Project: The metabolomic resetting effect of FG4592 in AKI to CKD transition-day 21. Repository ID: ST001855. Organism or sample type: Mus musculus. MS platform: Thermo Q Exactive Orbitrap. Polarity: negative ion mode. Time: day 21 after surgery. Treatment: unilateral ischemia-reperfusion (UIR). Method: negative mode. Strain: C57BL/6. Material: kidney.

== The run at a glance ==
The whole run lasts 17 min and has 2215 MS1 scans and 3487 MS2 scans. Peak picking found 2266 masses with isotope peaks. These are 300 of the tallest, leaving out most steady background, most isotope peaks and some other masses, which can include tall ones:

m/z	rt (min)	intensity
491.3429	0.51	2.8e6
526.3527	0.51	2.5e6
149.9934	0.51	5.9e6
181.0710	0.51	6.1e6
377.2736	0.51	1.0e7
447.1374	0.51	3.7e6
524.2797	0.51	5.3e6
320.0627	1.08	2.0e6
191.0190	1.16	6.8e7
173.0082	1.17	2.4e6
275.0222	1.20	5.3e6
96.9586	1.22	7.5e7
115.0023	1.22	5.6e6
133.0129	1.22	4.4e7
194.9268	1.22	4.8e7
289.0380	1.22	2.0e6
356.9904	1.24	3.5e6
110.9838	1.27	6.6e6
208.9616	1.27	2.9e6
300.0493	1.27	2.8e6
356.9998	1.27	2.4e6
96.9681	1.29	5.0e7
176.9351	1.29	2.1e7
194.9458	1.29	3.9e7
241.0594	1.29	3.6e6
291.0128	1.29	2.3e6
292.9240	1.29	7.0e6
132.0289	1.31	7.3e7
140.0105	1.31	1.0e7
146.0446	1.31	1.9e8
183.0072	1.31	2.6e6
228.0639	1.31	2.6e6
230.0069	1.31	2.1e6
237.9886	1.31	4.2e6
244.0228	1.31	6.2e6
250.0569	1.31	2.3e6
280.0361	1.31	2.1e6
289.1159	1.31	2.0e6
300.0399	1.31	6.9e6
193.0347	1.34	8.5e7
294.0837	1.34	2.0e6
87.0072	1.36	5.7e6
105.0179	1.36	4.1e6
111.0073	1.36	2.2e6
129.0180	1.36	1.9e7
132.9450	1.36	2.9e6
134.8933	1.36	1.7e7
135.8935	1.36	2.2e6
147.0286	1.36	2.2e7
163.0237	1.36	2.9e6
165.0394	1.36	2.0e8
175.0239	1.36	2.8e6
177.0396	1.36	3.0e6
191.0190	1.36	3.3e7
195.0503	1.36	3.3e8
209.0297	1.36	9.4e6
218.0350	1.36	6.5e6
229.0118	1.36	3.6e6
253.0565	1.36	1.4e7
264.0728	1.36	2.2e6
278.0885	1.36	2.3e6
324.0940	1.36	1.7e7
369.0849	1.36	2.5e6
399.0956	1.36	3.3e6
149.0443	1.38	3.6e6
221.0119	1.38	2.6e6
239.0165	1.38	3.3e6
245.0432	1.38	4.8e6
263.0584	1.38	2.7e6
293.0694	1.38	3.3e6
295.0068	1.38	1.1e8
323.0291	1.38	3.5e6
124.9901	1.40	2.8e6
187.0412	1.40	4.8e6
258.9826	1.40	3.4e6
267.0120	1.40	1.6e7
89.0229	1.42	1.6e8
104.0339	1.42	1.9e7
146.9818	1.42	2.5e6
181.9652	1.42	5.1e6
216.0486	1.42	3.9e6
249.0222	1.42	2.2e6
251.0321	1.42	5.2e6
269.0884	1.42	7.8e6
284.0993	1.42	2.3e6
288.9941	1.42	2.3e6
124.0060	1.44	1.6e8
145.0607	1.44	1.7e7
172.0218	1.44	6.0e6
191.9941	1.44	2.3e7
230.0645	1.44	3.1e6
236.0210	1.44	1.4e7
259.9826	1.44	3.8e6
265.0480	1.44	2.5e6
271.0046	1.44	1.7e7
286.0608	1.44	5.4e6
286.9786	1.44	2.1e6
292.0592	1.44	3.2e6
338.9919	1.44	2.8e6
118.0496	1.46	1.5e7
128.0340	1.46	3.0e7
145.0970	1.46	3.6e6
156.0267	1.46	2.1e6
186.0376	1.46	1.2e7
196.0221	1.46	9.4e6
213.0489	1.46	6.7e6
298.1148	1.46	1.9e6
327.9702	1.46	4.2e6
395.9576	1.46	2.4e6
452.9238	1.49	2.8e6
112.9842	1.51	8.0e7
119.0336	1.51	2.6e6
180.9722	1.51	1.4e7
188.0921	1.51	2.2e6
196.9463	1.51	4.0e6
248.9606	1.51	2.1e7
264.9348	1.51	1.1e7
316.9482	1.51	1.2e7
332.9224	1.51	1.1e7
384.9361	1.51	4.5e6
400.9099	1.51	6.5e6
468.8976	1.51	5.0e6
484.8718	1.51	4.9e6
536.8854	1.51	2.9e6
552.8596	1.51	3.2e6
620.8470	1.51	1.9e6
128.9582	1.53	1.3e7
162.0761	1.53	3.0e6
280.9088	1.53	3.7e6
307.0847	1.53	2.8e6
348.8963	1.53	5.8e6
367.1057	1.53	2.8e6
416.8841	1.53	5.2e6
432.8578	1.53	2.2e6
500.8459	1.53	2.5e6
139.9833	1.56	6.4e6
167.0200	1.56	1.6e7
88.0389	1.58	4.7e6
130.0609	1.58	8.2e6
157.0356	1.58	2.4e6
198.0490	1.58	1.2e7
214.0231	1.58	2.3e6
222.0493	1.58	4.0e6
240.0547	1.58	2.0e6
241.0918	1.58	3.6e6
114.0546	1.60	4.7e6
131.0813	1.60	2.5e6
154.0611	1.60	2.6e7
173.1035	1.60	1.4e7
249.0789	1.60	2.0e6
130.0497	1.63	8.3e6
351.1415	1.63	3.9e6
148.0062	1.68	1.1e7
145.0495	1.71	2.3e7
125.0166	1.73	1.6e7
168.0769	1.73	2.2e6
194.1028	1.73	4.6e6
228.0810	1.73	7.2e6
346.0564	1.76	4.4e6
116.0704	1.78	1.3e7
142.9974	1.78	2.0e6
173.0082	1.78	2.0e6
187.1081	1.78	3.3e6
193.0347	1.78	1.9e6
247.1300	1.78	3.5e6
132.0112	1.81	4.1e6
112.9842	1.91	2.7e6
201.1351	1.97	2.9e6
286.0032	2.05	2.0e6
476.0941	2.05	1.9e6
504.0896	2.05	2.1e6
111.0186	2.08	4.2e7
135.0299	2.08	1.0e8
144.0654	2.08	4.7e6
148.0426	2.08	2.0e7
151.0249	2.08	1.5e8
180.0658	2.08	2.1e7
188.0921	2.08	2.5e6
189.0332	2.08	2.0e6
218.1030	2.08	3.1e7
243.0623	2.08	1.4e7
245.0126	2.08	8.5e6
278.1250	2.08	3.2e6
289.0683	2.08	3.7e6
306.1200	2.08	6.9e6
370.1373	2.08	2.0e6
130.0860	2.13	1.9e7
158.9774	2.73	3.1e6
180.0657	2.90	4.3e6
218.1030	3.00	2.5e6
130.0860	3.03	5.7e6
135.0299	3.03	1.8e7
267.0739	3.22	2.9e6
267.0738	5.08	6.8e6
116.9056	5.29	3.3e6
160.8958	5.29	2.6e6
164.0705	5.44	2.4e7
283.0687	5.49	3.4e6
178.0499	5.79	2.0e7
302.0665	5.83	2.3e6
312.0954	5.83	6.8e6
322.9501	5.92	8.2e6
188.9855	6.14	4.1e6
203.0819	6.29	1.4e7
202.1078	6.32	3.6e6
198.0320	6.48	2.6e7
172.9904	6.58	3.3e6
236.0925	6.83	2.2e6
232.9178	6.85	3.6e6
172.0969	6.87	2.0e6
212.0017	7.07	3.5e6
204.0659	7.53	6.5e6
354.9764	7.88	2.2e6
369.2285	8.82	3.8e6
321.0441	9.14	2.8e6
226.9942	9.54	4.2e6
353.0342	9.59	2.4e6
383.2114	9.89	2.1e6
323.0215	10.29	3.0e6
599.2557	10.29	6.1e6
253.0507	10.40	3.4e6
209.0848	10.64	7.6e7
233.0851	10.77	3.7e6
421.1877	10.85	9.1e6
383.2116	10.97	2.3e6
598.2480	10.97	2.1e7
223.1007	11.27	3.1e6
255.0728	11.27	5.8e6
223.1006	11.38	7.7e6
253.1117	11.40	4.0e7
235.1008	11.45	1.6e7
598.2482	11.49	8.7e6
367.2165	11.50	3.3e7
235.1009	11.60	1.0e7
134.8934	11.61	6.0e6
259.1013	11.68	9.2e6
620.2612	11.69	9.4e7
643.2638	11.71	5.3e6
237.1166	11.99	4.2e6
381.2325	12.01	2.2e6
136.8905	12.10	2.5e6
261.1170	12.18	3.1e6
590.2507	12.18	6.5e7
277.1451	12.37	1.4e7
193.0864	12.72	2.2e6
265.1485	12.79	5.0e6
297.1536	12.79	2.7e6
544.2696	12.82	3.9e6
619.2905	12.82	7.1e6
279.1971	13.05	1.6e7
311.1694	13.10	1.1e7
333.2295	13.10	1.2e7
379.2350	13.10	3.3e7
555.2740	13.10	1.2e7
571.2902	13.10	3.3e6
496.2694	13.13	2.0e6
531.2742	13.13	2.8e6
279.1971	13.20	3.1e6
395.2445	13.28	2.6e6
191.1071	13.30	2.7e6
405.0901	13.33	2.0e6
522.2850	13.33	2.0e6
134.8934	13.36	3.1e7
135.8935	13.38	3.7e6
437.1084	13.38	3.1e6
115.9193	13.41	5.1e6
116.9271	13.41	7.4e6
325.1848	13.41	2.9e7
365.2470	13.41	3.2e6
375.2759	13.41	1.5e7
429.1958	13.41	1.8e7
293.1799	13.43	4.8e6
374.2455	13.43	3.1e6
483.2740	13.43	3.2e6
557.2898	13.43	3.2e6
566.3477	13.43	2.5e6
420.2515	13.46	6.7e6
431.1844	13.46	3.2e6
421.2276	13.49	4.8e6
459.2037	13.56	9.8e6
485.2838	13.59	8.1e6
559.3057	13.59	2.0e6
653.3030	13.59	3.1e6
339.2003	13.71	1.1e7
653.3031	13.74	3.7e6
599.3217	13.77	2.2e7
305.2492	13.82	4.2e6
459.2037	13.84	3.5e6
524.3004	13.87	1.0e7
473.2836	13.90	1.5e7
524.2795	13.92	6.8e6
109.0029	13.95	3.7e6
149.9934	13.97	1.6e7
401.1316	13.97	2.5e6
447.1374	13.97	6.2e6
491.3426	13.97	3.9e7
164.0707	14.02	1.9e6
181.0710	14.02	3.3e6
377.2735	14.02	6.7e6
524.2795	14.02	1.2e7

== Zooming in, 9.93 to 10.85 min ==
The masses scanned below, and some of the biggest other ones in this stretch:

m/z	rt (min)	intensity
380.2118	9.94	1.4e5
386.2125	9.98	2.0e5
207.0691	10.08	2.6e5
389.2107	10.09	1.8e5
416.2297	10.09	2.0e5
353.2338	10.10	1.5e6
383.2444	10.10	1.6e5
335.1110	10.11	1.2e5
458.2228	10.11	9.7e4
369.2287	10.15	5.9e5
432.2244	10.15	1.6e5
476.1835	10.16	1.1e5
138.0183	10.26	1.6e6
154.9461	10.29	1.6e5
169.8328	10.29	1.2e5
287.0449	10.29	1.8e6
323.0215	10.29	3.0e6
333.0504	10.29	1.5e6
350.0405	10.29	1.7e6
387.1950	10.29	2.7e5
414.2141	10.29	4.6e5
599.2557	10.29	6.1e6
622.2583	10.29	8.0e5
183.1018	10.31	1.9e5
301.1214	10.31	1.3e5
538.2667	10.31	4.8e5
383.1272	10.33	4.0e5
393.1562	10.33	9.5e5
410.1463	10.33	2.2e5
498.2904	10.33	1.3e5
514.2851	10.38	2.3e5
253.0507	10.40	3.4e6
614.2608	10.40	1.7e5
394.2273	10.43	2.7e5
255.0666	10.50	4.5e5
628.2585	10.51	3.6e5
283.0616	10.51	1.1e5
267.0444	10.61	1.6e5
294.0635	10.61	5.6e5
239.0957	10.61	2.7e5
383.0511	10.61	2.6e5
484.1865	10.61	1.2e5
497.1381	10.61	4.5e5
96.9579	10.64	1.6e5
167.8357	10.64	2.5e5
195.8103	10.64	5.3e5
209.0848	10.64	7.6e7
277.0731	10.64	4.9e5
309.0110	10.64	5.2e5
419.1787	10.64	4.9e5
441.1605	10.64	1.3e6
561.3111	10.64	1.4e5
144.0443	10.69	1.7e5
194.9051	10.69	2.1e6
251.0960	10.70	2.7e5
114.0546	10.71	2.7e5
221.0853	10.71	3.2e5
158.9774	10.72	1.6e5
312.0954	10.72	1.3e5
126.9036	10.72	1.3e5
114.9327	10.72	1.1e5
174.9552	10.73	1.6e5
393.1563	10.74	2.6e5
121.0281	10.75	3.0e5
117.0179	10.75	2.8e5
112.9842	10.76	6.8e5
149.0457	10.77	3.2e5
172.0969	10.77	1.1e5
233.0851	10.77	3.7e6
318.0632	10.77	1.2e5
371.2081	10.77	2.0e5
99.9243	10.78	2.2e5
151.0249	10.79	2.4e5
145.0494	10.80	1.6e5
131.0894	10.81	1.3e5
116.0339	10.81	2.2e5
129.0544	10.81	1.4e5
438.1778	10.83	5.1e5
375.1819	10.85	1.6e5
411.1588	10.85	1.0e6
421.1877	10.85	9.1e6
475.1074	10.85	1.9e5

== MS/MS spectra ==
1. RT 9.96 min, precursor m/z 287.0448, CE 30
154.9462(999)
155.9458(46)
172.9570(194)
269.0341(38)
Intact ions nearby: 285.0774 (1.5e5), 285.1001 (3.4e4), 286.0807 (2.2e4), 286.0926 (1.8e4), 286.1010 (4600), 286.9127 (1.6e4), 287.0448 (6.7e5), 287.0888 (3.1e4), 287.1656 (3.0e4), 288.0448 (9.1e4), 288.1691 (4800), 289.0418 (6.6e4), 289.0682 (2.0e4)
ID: Reads as inorganic or metal-containing ion. Estimated probability 0.80.

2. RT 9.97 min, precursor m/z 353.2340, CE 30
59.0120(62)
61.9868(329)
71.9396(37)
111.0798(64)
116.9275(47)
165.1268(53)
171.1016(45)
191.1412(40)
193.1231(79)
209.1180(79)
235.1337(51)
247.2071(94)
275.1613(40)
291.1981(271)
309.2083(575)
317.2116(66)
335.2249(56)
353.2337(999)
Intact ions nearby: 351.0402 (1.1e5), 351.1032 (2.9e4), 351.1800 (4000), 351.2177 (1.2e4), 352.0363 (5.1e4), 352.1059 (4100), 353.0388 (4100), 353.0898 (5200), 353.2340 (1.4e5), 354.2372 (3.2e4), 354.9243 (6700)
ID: Losses from the precursor: 2 H2O to 317.2116. By mass alone: 59.0120 C2H3O2-. No confident formula. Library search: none.

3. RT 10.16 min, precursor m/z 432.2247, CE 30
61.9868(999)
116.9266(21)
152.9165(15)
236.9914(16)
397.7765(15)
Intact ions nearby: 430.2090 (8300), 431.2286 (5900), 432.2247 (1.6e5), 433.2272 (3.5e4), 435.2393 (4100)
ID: Ranked ion formulas (unconfirmed): C20H34NO9-, score 0.23. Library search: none.

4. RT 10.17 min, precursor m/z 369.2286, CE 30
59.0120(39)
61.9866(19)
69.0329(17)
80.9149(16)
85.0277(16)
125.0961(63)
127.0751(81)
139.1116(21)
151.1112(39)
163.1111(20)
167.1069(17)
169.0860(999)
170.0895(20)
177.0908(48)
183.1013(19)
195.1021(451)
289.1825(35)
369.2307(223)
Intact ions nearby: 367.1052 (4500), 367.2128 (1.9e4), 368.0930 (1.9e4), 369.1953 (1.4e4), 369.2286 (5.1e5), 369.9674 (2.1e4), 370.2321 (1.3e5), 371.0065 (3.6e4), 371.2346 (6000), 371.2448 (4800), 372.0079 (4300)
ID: Level 2: TXB2 | C20H34O6 | [M-H]- | CCCCCC(O)C=CC1OC(O)CC(O)C1CC=CCCCC(=O)O.
Peaks: 125.0961 = C8H13O- (piece *C=CC(O)CCCCC); 151.1112 = C10H15O-; 163.1111 = C11H15O-; 167.1069 = C10H15O2-; 169.0860 = C9H13O3-; 177.0908 = C11H13O2-; 195.1021 = C11H15O3-

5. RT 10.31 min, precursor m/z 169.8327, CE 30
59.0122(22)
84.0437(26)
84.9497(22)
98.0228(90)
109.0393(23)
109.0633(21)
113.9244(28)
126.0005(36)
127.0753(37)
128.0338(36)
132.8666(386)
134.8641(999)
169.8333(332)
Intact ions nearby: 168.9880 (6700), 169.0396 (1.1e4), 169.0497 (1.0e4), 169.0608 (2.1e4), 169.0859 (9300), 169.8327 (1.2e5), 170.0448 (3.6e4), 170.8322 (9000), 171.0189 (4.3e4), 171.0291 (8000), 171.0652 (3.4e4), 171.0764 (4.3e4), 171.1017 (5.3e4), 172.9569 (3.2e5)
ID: Reads as inorganic or metal-containing ion. Estimated probability 0.80.

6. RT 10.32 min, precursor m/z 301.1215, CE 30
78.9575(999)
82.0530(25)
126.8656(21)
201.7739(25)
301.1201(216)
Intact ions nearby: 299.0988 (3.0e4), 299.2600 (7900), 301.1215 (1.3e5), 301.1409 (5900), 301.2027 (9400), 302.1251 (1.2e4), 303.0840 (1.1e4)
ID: Best ion formula, uncertain: C14H22O5P-. A better scan would help confirm this. Estimated probability 0.76.
Peaks: 78.9575 = O3P-; 301.1201 = precursor

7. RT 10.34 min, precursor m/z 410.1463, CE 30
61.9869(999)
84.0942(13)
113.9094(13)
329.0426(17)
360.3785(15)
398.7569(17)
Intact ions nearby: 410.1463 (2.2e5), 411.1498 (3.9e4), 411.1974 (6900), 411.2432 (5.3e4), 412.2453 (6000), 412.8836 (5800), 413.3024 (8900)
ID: Ranked ion formulas (unconfirmed): C19H24NO9-, score 0.29; C16H28NO9S-, score 0.10. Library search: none.

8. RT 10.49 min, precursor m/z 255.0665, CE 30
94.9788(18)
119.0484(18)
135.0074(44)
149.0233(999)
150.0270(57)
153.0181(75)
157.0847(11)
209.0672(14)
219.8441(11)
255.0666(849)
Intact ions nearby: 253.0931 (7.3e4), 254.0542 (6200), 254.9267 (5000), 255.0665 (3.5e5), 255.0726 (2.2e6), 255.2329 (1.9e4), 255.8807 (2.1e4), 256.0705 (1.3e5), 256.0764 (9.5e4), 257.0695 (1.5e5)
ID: Ion formula C15H11O4-; adduct and structure open. Estimated probability 1.00. Likely class: Isoflavonoids.
Peaks: 149.0233 = C8H5O3-; 153.0181 = C7H5O4-; 255.0666 = precursor

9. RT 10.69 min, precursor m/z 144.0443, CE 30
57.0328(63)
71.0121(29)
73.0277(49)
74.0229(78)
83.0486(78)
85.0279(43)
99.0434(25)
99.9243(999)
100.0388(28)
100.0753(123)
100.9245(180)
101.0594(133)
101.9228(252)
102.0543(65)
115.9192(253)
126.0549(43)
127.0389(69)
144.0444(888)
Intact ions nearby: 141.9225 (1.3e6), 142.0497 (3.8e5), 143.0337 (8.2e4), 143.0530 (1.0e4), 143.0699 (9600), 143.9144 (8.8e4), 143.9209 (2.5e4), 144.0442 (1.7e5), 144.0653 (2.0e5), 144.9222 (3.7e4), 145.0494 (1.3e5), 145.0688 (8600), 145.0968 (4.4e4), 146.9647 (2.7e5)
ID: No confident formula. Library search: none. The spectrum may be mixed.

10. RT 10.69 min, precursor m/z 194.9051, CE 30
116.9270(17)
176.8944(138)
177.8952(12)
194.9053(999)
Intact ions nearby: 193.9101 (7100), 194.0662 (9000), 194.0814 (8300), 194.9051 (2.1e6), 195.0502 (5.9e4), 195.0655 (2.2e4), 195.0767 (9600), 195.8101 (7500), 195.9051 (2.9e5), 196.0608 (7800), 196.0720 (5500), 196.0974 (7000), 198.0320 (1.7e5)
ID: Reads as inorganic or metal-containing ion. Estimated probability 0.80.

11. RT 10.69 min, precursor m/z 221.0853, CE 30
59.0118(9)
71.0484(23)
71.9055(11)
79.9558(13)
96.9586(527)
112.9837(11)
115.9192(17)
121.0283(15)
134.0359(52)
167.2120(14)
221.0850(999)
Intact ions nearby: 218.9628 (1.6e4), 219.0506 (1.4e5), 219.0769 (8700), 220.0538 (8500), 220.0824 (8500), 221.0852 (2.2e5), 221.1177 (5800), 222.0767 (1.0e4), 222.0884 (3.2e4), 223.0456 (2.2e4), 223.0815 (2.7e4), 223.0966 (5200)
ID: Likely formula C9H18O4S ([M-H]-, ion C9H17O4S-). Estimated probability 0.87.
Peaks: 71.0484 = C4H7O-; 96.9586 = HO4S-; 221.0850 = precursor

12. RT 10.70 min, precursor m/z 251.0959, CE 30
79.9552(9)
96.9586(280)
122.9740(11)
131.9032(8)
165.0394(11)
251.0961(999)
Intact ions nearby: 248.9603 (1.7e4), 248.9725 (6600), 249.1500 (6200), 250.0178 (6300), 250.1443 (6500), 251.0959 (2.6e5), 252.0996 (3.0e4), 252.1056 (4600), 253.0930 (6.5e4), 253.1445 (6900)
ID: Likely formula C10H20O5S ([M-H]-, ion C10H19O5S-). A better scan would help confirm this. Estimated probability 0.93.
Peaks: 96.9586 = HO4S-; 122.9740 = C2H3O4S-; 251.0961 = precursor
Possible structures for C10H20O5S [M-H]- (probability): 2-octoxy-2-oxoethanesulfonic acid, CCCCCCCCOC(=O)CS(=O)(=O)O, p=0.42; 2-(6-methylheptoxy)-2-oxoethanesulfonic acid, CC(C)CCCCCOC(=O)CS(=O)(=O)O, p=0.05; CCCCC(CC)COC(=O)CS(=O)(=O)O (in silico), p=0.05; not listed, p=0.48

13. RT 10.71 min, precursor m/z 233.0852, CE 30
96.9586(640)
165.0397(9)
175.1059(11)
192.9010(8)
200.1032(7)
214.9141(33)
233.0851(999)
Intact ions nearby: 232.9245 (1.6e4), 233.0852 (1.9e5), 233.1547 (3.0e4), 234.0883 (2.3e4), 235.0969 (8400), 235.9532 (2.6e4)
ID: Best ion formula, uncertain: C10H17O4S-. Another ion of the same compound would help confirm this. Estimated probability 0.55.
Peaks: 96.9586 = HO4S-; 233.0851 = precursor

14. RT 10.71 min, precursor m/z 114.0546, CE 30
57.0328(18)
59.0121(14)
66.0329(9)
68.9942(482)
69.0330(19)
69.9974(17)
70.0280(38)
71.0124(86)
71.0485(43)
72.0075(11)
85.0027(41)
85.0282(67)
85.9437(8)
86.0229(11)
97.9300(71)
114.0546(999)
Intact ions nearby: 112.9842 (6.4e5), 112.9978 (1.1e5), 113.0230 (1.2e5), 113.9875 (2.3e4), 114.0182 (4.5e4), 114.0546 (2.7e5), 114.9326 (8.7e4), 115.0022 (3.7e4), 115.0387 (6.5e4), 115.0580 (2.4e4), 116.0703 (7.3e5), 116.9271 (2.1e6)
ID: Ion formula C5H8NO2-; adduct and structure open.

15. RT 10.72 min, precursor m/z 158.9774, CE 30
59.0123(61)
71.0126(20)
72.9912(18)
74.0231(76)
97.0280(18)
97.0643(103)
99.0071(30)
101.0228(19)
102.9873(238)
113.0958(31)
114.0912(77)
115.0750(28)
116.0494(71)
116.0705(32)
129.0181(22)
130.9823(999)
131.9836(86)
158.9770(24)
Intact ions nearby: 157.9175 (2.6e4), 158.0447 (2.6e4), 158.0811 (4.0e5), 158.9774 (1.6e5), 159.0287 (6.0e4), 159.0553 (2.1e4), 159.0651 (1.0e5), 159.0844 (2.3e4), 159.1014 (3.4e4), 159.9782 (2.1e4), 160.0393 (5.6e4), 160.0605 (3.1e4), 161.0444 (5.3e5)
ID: Probably not a sample metabolite as such: magnesium adduct ion, MgC3H3O6-. A better scan would help confirm this. Estimated probability 0.84. The spectrum may be mixed.

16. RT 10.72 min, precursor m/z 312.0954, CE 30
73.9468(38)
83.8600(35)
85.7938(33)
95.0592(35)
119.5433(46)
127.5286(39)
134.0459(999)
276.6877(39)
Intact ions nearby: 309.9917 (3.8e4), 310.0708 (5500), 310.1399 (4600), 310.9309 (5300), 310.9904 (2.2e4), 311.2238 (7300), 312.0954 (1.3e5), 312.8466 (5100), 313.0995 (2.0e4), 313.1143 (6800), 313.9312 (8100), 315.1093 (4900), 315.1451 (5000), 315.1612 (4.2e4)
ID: Best ion formula, uncertain: C11H14N5O6-. Estimated probability 0.51.

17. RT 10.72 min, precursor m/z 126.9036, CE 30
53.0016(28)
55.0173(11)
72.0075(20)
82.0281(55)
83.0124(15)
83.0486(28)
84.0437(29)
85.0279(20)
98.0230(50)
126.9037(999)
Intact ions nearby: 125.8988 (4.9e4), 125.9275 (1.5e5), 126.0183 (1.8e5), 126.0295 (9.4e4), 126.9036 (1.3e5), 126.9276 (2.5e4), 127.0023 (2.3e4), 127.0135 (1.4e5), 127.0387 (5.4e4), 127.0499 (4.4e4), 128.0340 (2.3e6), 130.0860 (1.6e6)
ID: No confident formula. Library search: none. The spectrum may be mixed.

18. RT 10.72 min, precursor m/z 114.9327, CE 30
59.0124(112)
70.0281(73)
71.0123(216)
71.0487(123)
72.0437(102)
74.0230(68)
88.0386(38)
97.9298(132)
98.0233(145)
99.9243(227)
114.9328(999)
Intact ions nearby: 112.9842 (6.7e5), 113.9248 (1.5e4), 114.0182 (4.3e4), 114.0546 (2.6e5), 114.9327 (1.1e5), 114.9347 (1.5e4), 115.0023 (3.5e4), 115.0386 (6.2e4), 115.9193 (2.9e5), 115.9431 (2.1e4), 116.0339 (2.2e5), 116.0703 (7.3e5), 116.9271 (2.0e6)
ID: No confident formula. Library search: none. The spectrum may be mixed.

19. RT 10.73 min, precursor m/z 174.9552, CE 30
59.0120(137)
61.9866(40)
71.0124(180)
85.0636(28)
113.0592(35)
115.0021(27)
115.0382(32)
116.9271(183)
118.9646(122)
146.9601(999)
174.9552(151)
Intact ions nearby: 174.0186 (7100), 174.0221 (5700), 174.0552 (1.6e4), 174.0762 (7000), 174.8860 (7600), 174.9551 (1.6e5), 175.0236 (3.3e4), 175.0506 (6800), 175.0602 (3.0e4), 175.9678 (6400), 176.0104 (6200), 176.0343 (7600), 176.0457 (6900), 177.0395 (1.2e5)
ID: Reads as inorganic or metal-containing ion. Estimated probability 0.80.

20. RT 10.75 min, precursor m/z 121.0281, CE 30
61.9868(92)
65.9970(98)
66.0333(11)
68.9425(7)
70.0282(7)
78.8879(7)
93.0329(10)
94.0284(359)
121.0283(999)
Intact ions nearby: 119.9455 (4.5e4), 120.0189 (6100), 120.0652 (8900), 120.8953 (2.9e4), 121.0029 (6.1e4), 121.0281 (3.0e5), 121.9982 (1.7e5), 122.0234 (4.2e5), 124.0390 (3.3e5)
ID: Best ion formula, uncertain: C7H5O2-.

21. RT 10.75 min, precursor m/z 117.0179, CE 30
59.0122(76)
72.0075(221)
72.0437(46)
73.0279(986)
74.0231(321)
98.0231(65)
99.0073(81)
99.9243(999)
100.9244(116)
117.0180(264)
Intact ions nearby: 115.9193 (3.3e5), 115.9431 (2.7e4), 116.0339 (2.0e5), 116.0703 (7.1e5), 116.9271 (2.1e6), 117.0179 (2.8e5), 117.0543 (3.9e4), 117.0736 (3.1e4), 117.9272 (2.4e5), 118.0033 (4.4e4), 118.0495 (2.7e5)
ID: Ion formula C4H5O4-; adduct and structure open. A better scan would help confirm this. The spectrum may be mixed.

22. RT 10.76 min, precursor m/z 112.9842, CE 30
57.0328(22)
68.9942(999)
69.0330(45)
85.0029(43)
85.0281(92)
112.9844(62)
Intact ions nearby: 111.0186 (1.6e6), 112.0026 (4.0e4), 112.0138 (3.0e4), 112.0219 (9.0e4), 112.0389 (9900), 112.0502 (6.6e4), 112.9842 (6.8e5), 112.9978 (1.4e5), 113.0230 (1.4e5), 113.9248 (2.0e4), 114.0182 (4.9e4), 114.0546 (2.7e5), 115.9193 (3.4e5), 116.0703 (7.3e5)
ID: Likely Trifluoroacetic acid, O=C(O)C(F)(F)F (C2HF3O2, [M-H]-). Estimated probability 0.81.
Peaks: 68.9942 = CF3-; 112.9844 = precursor
Possible structures for C2HF3O2 [M-H]- (probability): Trifluoroacetic acid, O=C(O)C(F)(F)F, p=0.81; not listed, p=0.19

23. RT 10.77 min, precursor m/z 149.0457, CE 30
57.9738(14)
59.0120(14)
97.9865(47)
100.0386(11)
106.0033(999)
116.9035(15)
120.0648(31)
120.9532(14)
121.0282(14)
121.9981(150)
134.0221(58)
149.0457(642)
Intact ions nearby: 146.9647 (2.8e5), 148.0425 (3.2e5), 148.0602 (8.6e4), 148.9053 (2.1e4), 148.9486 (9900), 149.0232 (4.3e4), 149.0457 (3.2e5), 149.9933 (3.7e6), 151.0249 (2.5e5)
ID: Best ion formula, uncertain: C5H9O5-. Another ion of the same compound would help confirm this. Much of the strong signal is not assigned to this ion.

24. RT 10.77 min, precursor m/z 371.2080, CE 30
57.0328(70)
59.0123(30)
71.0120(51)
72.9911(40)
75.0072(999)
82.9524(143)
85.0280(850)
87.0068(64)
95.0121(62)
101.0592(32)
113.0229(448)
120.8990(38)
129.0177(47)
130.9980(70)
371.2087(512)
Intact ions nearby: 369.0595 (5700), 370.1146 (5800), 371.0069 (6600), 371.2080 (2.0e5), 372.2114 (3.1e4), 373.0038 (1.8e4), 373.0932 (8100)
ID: Likely formula C19H32O7 ([M-H]-, ion C19H31O7-). Estimated probability 0.97.
Peaks: 57.0328 = C3H5O-; 71.0120 = C3H3O2-; 75.0072 = C2H3O3-; 85.0280 = C4H5O2-; 87.0068 = C3H3O3-; 95.0121 = C5H3O2-; 113.0229 = C5H5O3-; 129.0177 = C5H5O4-; 130.9980 = C4H3O5-

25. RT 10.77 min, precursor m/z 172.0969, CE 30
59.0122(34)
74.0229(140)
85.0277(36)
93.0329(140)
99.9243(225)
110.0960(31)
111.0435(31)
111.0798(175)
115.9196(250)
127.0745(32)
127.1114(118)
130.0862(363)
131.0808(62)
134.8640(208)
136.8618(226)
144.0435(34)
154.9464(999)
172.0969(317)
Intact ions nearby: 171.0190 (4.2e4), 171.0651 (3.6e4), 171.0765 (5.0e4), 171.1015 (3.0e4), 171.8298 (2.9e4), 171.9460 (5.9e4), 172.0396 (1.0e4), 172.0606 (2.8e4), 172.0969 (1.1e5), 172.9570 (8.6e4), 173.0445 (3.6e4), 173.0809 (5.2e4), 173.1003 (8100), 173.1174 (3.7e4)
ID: Likely formula C8H15NO3 ([M-H]-, ion C8H14NO3-). Much of the strong signal is not assigned to this ion. The spectrum may be mixed.

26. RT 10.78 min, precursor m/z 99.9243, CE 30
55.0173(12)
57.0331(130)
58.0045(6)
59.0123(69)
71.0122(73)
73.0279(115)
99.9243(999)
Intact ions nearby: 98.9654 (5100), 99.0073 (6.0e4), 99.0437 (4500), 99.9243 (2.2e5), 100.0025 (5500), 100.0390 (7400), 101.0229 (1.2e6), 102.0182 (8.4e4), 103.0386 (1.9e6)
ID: No confident formula. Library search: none.

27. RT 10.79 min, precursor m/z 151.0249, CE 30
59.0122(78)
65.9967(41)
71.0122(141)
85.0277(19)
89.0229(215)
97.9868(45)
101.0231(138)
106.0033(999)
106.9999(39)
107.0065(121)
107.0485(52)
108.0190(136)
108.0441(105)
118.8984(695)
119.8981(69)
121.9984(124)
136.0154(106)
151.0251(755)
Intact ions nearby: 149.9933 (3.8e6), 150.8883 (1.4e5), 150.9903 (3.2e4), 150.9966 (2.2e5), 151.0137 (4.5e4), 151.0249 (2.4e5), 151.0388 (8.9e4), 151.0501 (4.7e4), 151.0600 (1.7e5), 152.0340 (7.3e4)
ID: Losses from the precursor: CH3NO to 106.0033. By mass alone: 89.0229 C3H5O3-, 71.0122 C3H3O2-, 59.0122 C2H3O2-. Commonly read as 89.0229 (lactate), though other structures fit. No confident formula. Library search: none. The spectrum may be mixed.

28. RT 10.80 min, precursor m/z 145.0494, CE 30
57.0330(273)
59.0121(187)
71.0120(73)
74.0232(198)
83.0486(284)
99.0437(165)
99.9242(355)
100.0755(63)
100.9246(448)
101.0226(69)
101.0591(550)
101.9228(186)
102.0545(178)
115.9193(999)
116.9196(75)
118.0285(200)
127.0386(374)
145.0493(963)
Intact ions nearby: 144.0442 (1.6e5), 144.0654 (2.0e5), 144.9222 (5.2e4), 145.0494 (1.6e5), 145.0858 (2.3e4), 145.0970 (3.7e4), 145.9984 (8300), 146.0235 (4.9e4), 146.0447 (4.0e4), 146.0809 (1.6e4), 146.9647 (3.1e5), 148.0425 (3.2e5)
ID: Losses from the precursor: H2O to 127.0386, CO2 to 101.0591, CH2O2 to 99.0437. By mass alone: 74.0232 C2H4NO2-, 71.0120 C3H3O2-, 59.0121 C2H3O2-, 57.0330 C3H5O-. Commonly read as 74.0232 (glycinate), though other structures fit. No confident formula. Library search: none.

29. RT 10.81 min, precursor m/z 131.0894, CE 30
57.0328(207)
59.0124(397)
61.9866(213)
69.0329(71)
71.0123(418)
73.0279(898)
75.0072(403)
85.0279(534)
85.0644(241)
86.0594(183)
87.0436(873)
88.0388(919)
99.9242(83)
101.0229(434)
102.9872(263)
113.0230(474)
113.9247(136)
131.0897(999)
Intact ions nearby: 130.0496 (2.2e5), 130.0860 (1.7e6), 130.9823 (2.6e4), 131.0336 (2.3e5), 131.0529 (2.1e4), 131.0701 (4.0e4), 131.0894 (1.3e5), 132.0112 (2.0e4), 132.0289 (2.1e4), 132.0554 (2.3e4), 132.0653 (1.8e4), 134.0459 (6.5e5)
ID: No confident formula. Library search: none. The spectrum may be mixed.

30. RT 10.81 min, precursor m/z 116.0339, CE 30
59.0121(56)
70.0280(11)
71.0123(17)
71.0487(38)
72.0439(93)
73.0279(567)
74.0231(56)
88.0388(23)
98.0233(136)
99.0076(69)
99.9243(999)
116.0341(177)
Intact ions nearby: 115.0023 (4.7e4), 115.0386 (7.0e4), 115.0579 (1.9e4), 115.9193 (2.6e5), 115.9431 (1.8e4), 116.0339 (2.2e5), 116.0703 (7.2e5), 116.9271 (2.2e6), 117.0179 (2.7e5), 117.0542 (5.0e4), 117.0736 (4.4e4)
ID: Ion formula C4H6NO3-; adduct and structure open. The spectrum may be mixed.

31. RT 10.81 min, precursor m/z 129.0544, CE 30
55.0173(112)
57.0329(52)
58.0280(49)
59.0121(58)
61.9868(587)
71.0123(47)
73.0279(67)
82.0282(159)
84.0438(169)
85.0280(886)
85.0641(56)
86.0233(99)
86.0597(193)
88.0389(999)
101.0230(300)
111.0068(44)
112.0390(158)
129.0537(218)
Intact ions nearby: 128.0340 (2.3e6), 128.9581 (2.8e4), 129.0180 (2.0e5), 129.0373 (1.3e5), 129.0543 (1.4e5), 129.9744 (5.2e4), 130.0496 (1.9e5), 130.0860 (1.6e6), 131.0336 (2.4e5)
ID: Losses from the precursor: C2H4 to 101.0230. By mass alone: 88.0389 C3H6NO2-, 86.0233 C3H4NO2-, 73.0279 C3H5O2-, 59.0121 C2H3O2-, 57.0329 C3H5O-, 55.0173 C3H3O-. No confident formula. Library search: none. The spectrum may be mixed.

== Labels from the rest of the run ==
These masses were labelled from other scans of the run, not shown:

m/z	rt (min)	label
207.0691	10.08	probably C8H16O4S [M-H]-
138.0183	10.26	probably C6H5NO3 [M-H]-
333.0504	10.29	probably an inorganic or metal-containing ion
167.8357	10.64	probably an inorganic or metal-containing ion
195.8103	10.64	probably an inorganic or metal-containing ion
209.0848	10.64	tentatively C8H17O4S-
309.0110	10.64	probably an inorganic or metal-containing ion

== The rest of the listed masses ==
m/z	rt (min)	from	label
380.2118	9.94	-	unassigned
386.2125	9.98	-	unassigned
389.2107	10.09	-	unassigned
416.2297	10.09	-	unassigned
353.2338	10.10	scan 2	unassigned
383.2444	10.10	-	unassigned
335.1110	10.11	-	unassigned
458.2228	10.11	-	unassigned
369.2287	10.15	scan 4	putatively TXB2, C20H34O6 [M-H]-
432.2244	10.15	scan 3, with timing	probably [M+NO3]- of the molecule that gives 369.2287 (putatively TXB2)
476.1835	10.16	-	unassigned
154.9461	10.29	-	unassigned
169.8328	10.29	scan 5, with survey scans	probably an isotope peak of 167.8356
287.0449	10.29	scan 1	probably an inorganic or metal-containing ion
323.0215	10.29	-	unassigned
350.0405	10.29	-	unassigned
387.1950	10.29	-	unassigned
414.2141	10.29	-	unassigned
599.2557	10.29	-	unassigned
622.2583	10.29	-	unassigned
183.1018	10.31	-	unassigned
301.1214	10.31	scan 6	tentatively C14H22O5P-
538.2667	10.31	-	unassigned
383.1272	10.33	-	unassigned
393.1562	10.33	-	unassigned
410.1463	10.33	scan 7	unassigned
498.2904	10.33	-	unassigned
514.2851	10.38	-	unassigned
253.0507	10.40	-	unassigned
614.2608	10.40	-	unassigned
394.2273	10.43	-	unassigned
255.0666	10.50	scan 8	C15H11O4-
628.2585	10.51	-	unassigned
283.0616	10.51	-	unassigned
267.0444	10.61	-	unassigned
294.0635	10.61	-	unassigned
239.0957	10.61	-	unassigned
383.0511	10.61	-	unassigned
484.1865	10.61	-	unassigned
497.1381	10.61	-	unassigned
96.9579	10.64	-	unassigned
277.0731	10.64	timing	probably [M-H+HCOONa]- of the molecule that gives 209.0848 (tentatively C8H18O4S)
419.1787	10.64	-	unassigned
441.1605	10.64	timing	probably [2M+Na-2H]- of the molecule that gives 209.0848 (tentatively C8H18O4S)
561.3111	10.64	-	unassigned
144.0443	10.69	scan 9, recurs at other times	unassigned (perhaps background, or a peak's tail)
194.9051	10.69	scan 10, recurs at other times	probably an inorganic or metal-containing ion (perhaps background, or a peak's tail)
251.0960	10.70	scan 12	probably C10H20O5S [M-H]-
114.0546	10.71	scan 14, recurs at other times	probably C5H8NO2- (perhaps background, or a peak's tail)
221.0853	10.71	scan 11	probably C9H18O4S [M-H]-
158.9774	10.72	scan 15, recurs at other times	probably a magnesium adduct ion (perhaps background, or a peak's tail)
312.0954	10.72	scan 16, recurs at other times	tentatively C11H14N5O6- (perhaps background, or a peak's tail)
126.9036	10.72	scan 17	unassigned
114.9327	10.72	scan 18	unassigned
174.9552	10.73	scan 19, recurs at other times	probably an inorganic or metal-containing ion (perhaps background, or a peak's tail)
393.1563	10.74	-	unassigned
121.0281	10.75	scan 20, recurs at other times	tentatively C7H5O2- (perhaps background, or a peak's tail)
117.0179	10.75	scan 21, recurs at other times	probably C4H5O4- (the spectrum may be mixed) (perhaps background, or a peak's tail)
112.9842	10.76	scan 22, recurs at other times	likely Trifluoroacetic acid, C2HF3O2 [M-H]-, usually a lab contaminant (perhaps background, or a peak's tail)
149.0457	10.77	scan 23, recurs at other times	tentatively C5H9O5- (the spectrum may be mixed) (perhaps background, or a peak's tail)
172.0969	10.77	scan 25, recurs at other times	probably C8H15NO3 [M-H]- (the spectrum may be mixed) (perhaps background, or a peak's tail)
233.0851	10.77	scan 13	tentatively C10H17O4S-
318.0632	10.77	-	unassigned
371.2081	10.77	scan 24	probably C19H32O7 [M-H]-
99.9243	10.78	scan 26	unassigned
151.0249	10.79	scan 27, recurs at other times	unassigned (perhaps background, or a peak's tail)
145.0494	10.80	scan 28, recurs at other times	unassigned (perhaps background, or a peak's tail)
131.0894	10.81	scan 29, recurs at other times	unassigned (perhaps background, or a peak's tail)
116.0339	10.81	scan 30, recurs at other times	probably C4H6NO3- (the spectrum may be mixed) (perhaps background, or a peak's tail)
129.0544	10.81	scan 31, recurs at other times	unassigned (perhaps background, or a peak's tail)
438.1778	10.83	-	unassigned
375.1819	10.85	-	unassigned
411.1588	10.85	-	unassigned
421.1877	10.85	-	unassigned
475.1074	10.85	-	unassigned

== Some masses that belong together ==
- At 10.15 min, 2 masses probably come from one molecule, putatively TXB2 (C20H34O6): 369.2287 [M-H]- and 432.2244 [M+NO3]-.
- At 10.64 min, 3 masses probably come from one molecule, C8H18O4S: 209.0848 [M-H]-, 277.0731 [M-H+HCOONa]- and 441.1605 [2M+Na-2H]-.